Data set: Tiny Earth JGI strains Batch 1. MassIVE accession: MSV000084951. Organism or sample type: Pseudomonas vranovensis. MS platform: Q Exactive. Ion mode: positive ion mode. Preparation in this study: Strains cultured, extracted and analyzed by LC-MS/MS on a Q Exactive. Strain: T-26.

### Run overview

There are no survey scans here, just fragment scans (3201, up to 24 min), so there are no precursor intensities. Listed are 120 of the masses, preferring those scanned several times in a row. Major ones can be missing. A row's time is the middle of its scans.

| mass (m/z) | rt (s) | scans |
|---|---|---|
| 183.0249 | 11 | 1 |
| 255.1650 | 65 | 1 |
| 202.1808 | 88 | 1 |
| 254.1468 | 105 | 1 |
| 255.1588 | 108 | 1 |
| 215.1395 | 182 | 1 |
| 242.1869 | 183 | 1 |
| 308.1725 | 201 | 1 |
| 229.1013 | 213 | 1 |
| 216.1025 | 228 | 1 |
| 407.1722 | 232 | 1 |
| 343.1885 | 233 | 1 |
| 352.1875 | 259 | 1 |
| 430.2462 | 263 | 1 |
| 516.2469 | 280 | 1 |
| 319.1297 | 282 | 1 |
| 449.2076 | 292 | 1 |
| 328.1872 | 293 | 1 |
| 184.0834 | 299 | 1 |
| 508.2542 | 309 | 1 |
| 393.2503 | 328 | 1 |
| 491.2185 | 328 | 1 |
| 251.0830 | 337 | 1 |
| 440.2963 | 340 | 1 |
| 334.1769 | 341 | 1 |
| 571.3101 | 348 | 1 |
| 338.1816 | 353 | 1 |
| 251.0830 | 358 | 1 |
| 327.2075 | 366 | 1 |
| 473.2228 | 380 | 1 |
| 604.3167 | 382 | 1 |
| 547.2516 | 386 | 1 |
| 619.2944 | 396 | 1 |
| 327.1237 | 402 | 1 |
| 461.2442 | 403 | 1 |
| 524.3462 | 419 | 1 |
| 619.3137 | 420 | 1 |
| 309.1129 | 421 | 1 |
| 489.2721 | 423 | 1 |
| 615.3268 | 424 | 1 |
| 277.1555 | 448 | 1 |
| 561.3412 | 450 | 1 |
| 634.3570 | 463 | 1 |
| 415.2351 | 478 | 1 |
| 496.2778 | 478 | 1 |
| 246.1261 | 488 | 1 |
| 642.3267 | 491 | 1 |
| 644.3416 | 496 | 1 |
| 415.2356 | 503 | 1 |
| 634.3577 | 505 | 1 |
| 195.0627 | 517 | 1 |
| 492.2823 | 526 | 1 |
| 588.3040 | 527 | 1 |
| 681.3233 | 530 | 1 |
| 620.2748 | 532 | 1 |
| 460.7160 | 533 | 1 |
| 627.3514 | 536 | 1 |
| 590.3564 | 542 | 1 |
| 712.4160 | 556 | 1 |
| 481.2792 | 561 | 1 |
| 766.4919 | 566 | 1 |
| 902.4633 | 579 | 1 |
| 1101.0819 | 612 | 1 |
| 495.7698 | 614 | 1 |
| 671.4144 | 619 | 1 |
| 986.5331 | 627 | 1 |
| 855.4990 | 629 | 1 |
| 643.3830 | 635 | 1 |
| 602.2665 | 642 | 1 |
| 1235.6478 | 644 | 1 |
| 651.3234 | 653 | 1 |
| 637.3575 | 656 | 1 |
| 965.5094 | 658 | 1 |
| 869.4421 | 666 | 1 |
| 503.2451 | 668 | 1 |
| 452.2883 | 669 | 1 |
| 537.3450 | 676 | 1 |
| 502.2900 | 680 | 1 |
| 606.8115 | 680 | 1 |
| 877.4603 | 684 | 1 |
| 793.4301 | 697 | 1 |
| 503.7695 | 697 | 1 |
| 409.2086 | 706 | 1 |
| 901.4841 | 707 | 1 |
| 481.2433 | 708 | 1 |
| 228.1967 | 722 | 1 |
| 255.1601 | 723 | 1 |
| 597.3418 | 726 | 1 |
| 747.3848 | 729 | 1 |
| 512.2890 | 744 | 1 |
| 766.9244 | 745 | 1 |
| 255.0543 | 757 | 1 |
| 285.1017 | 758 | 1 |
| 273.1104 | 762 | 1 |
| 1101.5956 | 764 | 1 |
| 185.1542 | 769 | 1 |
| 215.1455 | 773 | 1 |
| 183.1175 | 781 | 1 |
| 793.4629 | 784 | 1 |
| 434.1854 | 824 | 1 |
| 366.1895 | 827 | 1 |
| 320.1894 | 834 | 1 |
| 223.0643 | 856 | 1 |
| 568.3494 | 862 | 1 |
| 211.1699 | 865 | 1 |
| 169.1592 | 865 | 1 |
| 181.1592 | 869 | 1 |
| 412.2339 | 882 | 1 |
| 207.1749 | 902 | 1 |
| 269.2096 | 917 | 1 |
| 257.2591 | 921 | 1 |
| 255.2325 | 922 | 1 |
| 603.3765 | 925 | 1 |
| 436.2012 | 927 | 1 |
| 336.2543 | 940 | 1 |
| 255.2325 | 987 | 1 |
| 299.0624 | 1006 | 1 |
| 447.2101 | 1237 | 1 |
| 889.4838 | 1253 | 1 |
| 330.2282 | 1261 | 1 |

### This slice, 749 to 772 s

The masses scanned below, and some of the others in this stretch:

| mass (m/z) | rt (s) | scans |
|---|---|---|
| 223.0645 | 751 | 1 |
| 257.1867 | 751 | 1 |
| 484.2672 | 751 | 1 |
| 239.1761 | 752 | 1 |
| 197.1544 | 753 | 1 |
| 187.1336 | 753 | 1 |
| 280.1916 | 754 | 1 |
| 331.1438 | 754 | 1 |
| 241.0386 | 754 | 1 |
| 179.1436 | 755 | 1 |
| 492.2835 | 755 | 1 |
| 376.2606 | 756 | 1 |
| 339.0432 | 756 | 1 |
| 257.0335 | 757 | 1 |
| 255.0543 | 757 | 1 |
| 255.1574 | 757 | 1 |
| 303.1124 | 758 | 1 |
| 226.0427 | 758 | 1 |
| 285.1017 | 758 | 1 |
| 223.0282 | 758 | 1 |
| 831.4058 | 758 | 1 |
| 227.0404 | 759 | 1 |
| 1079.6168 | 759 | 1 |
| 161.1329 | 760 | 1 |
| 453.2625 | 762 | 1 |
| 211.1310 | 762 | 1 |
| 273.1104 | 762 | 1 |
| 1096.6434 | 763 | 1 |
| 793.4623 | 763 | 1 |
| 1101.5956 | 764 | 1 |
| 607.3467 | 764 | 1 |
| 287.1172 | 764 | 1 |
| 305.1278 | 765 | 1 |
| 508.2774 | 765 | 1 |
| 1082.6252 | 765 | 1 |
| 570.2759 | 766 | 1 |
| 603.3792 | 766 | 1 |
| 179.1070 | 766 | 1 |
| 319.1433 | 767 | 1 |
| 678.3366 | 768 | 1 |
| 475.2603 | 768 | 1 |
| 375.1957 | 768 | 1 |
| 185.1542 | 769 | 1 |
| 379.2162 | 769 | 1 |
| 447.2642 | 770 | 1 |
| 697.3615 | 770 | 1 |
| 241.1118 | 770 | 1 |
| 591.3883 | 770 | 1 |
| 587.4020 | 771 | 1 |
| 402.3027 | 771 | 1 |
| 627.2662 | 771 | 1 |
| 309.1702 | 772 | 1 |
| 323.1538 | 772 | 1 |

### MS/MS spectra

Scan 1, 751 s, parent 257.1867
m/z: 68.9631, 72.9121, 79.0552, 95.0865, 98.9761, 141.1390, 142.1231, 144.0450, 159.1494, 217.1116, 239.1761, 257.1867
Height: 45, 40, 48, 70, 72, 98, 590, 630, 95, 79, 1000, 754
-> C13H25N2O3+; most likely C13H24N2O3 as [M+H]+. No structure assigned. Confidence 0.71.
Peak assignments:
79.0552 = C6H7+
95.0865 = C7H11+
141.1390 = C8H17N2+
142.1231 = C8H16NO+
159.1494 = C8H19N2O+ (loss of C5H6O2)
239.1761 = C13H23N2O2+ (loss of H2O)
257.1867 = C13H25N2O3+ (precursor)

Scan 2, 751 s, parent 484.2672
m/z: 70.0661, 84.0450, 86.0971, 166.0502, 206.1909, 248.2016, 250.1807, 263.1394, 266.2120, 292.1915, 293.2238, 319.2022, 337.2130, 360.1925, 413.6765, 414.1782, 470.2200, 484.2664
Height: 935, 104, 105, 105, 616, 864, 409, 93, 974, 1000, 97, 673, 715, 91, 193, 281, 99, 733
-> Low-mass fragments fit 86.0971 C5H12N+, 84.0450 C4H6NO+.

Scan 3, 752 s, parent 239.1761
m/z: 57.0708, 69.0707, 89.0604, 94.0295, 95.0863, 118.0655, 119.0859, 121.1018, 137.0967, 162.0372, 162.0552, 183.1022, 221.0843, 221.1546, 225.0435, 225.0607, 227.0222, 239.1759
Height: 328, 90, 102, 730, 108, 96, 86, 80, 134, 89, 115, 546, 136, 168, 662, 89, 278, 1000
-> The ion is C13H23N2O2+. This ion alone may not settle the call.

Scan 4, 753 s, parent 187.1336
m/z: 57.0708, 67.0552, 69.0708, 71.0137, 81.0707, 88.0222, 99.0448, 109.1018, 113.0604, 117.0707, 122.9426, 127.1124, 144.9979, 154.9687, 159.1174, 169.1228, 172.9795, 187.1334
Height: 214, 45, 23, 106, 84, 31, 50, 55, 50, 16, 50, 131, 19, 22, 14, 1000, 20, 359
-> [M+H]+ of C10H18O3; best candidate, uncertain: 3-oxodecanoic acid, CCCCCCCC(=O)CC(=O)O. Confidence 0.67.
Peak assignments:
57.0708 = C4H9+
67.0552 = C5H7+
71.0137 = C3H3O2+
81.0707 = C6H9+
99.0448 = C5H7O2+ (loss of C5H12O)
109.1018 = C8H13+ (loss of C2H6O3)
113.0604 = C6H9O2+ (loss of C4H10O)
127.1124 = C8H15O+ (loss of C2H4O2)
169.1228 = C10H17O2+ (loss of H2O)
187.1334 = C10H19O3+ (precursor)
Structure candidates for C10H18O3 [M+H]+, most likely first:
3-oxodecanoic acid, CCCCCCCC(=O)CC(=O)O 0.67
other 0.33

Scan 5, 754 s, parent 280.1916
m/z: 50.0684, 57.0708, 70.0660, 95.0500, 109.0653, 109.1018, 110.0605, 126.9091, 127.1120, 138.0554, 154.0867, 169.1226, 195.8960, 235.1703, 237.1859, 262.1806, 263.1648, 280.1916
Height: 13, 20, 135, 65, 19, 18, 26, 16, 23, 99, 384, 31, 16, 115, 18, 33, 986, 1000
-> The ion is C16H26NO3+. Confidence 1.00.
Peak assignments:
70.0660 = C4H8N+
95.0500 = C6H7O+
138.0554 = C7H8NO2+
154.0867 = C8H12NO2+
235.1703 = C15H23O2+ (loss of CH3NO)
263.1648 = C16H23O3+ (loss of NH3)
280.1916 = C16H26NO3+ (precursor)

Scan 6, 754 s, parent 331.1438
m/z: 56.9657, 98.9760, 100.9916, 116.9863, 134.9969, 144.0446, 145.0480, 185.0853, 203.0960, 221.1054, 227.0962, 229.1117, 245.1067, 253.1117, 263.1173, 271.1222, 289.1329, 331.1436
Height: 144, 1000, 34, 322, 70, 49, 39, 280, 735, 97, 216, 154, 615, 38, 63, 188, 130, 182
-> Probably not a sample metabolite as such: calcium adduct ion, CaC14H27O6+. Confidence 0.63.

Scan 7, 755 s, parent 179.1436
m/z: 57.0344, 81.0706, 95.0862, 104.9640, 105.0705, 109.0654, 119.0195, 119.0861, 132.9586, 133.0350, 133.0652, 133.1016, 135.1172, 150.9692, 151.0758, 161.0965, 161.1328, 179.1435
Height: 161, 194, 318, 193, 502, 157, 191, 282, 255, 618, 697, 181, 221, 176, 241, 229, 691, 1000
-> The ion is C12H19O+. Confidence 1.00.
Peak assignments:
57.0344 = C3H5O+
81.0706 = C6H9+ (loss of C6H10O)
95.0862 = C7H11+ (loss of C5H8O)
105.0705 = C8H9+ (loss of C4H10O)
109.0654 = C7H9O+ (loss of C5H10)
119.0861 = C9H11+ (loss of C3H8O)
133.1016 = C10H13+ (loss of C2H6O)
135.1172 = C10H15+ (loss of C2H4O)
161.1328 = C12H17+ (loss of H2O)
179.1435 = C12H19O+ (precursor)

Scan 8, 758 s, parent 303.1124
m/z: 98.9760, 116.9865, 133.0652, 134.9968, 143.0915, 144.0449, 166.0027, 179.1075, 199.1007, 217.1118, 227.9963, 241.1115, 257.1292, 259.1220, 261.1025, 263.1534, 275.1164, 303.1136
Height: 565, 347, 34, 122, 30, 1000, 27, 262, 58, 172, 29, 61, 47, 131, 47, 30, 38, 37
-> Precursor loses CO2 to 259.1220, C3H2O3 to 217.1118.

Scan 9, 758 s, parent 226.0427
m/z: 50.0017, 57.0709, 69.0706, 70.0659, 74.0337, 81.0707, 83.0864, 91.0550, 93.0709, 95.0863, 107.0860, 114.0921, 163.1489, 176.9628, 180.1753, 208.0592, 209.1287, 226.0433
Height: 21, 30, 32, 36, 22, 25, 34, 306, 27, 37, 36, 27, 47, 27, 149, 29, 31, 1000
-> Not annotated.

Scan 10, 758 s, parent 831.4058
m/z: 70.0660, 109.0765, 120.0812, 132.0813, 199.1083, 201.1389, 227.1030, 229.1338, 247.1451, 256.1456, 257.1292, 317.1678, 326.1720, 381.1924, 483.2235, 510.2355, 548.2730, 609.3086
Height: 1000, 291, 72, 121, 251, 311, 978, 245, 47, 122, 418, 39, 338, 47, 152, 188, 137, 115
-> Low-mass fragments fit 132.0813 C9H10N+, 120.0812 C8H10N+, 109.0765 C6H9N2+.

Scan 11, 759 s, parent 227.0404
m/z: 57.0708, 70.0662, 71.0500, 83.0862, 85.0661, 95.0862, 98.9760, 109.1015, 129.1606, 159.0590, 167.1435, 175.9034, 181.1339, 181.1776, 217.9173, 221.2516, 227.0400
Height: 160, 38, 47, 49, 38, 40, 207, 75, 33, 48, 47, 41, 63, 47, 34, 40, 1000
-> No confident match or formula.

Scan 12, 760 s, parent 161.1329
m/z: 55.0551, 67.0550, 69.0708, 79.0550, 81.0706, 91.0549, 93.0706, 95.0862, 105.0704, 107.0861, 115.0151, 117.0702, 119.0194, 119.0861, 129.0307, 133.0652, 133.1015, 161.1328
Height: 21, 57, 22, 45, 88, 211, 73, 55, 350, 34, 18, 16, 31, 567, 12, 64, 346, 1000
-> The ion is C12H17+. Confidence 0.99.
Peak assignments:
67.0550 = C5H7+ (loss of C7H10)
79.0550 = C6H7+ (loss of C6H10)
81.0706 = C6H9+ (loss of C6H8)
91.0549 = C7H7+ (loss of C5H10)
93.0706 = C7H9+ (loss of C5H8)
95.0862 = C7H11+ (loss of C5H6)
105.0704 = C8H9+ (loss of C4H8)
107.0861 = C8H11+ (loss of C4H6)
119.0861 = C9H11+ (loss of C3H6)
133.1015 = C10H13+ (loss of C2H4)
161.1328 = C12H17+ (precursor)

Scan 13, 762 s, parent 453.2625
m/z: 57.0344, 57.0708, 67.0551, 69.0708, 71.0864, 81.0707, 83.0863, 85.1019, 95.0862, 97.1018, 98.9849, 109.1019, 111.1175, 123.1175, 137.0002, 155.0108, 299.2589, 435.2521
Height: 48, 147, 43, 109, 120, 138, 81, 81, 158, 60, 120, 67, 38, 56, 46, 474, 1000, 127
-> Tentative composition C21H42O8P+. Confidence 0.70. Class: Glycerophospholipids.
Peak assignments:
57.0344 = C3H5O+
57.0708 = C4H9+
67.0551 = C5H7+
69.0708 = C5H9+
71.0864 = C5H11+
81.0707 = C6H9+
83.0863 = C6H11+
85.1019 = C6H13+
95.0862 = C7H11+
97.1018 = C7H13+
98.9849 = H4O4P+
109.1019 = C8H13+
123.1175 = C9H15+
137.0002 = C3H6O4P+
155.0108 = C3H8O5P+
299.2589 = C18H35O3+
435.2521 = C21H40O7P+ (loss of H2O)

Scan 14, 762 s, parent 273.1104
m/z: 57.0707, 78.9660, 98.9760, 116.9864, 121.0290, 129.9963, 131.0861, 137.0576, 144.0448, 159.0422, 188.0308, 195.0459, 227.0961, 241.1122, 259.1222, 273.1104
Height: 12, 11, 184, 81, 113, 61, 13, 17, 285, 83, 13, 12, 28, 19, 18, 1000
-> Tentative composition C14H18NaO4+. This ion alone may not settle the call.

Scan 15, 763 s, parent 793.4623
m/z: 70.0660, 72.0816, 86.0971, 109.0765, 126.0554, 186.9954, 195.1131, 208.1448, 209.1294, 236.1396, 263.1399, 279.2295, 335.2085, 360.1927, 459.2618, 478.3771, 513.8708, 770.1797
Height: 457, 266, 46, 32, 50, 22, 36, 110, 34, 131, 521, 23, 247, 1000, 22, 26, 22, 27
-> Tentative composition C41H61N8O8+. Confidence 0.60.
Peak assignments:
70.0660 = C4H8N+
72.0816 = C4H10N+
86.0971 = C5H12N+
126.0554 = C6H8NO2+
208.1448 = C11H18N3O+
236.1396 = C12H18N3O2+
263.1399 = C14H19N2O3+
360.1927 = C19H26N3O4+

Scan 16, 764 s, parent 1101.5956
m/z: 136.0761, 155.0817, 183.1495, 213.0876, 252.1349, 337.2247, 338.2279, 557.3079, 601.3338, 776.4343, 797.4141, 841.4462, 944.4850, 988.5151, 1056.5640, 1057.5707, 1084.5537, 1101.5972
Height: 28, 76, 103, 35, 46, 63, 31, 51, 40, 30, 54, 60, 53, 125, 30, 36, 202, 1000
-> Low-mass fragments fit 155.0817 C7H11N2O2+, 136.0761 C8H10NO+.

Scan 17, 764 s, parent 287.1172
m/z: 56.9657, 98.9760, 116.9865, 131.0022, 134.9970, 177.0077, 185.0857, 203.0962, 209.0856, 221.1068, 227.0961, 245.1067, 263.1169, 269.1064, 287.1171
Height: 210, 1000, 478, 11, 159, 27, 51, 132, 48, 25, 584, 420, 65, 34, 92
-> Probably not a sample metabolite as such: calcium adduct ion, CaC12H23O5+. Confidence 0.89.

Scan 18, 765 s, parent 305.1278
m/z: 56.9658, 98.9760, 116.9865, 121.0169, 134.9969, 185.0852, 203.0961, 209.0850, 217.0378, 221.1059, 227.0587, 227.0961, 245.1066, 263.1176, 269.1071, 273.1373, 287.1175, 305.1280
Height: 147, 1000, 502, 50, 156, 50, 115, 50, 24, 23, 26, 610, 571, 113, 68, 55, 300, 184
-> Probably not a sample metabolite as such: calcium adduct ion, CaC12H25O6+. Confidence 0.80.

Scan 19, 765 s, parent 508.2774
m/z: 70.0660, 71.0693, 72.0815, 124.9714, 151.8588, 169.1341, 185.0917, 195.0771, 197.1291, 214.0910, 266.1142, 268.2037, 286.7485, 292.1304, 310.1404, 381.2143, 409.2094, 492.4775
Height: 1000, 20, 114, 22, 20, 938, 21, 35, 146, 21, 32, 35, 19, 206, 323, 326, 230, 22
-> C24H38N5O7+; most likely C24H37N5O7 as [M+H]+. No structure assigned. Confidence 0.76.
Peak assignments:
70.0660 = C4H8N+
72.0815 = C4H10N+
169.1341 = C9H17N2O+
197.1291 = C10H17N2O2+
292.1304 = C14H18N3O4+
310.1404 = C14H20N3O5+
381.2143 = C18H29N4O5+
409.2094 = C19H29N4O6+ (loss of C5H9NO)

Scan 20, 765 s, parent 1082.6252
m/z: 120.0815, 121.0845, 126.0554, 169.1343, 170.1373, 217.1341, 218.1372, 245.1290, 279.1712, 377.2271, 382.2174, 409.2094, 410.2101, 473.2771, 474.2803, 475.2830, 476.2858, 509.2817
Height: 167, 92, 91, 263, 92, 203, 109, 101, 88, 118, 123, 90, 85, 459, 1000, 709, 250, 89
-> Low-mass fragments fit 169.1343 C9H17N2O+, 126.0554 C6H8NO2+, 120.0815 C8H10N+. Possible markers: 120.0815 (phenylalanine immonium).

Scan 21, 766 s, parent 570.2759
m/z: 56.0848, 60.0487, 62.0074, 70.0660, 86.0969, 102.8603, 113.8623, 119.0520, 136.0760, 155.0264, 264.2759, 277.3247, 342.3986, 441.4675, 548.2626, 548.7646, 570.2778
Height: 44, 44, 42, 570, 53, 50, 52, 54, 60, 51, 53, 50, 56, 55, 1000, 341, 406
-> Low-mass fragments fit 136.0760 C8H10NO+, 86.0969 C5H12N+.

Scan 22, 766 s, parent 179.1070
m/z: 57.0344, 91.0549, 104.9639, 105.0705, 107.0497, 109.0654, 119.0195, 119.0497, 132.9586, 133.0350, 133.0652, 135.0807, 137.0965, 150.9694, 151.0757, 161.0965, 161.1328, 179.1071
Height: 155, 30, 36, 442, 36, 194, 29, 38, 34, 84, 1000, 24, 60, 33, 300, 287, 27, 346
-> C11H15O2+; most likely C11H14O2 as [M+H]+. No structure assigned. Confidence 0.98.
Peak assignments:
57.0344 = C3H5O+
105.0705 = C8H9+ (loss of C3H6O2)
109.0654 = C7H9O+ (loss of C4H6O)
133.0652 = C9H9O+ (loss of C2H6O)
137.0965 = C9H13O+ (loss of C2H2O)
151.0757 = C9H11O2+ (loss of C2H4)
161.0965 = C11H13O+ (loss of H2O)
179.1071 = C11H15O2+ (precursor)

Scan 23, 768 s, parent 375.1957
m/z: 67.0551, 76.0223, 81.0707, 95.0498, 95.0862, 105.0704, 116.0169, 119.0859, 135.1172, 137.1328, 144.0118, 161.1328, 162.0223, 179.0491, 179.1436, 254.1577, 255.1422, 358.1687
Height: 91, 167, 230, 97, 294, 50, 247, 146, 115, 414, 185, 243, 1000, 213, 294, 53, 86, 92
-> Tentative composition C17H31N2O5S+. Confidence 0.62.
Peak assignments:
67.0551 = C5H7+
76.0223 = C2H6NS+
81.0707 = C6H9+
95.0498 = C6H7O+
95.0862 = C7H11+
105.0704 = C8H9+
116.0169 = C4H6NOS+
119.0859 = C9H11+
135.1172 = C10H15+
137.1328 = C10H17+
144.0118 = C5H6NO2S+
161.1328 = C12H17+
162.0223 = C5H8NO3S+
179.1436 = C12H19O+
254.1577 = C14H24NOS+
255.1422 = C14H23O2S+
358.1687 = C17H28NO5S+ (loss of NH3)

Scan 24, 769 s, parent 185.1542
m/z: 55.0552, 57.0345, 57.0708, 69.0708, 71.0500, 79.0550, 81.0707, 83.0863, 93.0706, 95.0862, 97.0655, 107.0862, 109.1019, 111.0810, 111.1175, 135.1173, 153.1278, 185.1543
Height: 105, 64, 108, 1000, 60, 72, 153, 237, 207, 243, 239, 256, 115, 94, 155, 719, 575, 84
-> The ion is C11H21O2+. Confidence 1.00.
Peak assignments:
55.0552 = C4H7+
57.0345 = C3H5O+
57.0708 = C4H9+
69.0708 = C5H9+
71.0500 = C4H7O+
79.0550 = C6H7+
81.0707 = C6H9+
83.0863 = C6H11+
93.0706 = C7H9+
95.0862 = C7H11+ (loss of C4H10O2)
97.0655 = C6H9O+ (loss of C5H12O)
107.0862 = C8H11+
109.1019 = C8H13+ (loss of C3H8O2)
111.0810 = C7H11O+ (loss of C4H10O)
111.1175 = C8H15+ (loss of C3H6O2)
135.1173 = C10H15+
153.1278 = C10H17O+ (loss of CH4O)
185.1543 = C11H21O2+ (precursor)

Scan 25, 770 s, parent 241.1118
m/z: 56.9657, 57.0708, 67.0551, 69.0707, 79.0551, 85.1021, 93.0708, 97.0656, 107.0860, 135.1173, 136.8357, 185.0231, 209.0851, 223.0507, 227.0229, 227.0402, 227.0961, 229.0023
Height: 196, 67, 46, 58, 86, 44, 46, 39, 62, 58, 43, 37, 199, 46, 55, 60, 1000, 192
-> Precursor loses CH4O to 209.0851. Low-mass fragments fit 135.1173 C10H15+, 107.0860 C8H11+.

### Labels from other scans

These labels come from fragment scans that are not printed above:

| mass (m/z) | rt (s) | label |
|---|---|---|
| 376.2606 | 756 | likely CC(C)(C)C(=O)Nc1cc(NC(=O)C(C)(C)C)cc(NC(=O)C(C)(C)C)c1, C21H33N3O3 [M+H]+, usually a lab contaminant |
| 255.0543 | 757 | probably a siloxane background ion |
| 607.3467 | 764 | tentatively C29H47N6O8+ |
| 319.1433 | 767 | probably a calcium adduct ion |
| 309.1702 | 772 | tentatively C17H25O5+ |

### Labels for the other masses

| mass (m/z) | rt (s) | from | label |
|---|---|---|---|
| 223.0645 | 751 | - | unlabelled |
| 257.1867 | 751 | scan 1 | probably C13H24N2O3 [M+H]+ |
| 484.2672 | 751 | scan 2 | unlabelled |
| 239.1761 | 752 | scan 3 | probably C13H23N2O2+ |
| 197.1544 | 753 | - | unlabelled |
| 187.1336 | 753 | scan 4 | tentatively 3-oxodecanoic acid, C10H18O3 [M+H]+ |
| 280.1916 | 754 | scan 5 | C16H26NO3+ |
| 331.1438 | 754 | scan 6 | probably a calcium adduct ion |
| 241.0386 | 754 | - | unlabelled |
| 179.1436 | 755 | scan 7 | C12H19O+ |
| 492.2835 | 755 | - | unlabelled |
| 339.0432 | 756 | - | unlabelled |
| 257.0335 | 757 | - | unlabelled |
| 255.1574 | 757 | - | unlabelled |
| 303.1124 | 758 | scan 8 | unlabelled |
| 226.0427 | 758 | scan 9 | unlabelled |
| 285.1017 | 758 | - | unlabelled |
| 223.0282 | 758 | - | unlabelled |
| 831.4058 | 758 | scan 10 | unlabelled |
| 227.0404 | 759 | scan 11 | unlabelled |
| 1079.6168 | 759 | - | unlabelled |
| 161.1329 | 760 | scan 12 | C12H17+ |
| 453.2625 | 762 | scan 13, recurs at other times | tentatively C21H42O8P+ (perhaps background, or a peak's tail) |
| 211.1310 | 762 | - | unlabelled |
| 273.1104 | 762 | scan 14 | tentatively C14H18NaO4+ |
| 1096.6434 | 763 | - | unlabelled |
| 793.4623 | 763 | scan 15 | tentatively C41H61N8O8+ |
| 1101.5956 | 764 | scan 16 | unlabelled |
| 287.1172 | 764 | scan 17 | probably a calcium adduct ion |
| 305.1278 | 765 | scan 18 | probably a calcium adduct ion |
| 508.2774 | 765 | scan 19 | probably C24H37N5O7 [M+H]+ |
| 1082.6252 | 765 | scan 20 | unlabelled |
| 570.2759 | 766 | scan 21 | unlabelled |
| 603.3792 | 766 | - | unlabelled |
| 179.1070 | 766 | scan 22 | probably C11H14O2 [M+H]+ |
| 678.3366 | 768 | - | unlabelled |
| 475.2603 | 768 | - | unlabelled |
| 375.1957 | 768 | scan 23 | tentatively C17H31N2O5S+ |
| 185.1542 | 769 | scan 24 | C11H21O2+ |
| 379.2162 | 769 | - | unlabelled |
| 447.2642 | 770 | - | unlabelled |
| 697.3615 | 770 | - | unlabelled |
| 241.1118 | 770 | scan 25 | unlabelled |
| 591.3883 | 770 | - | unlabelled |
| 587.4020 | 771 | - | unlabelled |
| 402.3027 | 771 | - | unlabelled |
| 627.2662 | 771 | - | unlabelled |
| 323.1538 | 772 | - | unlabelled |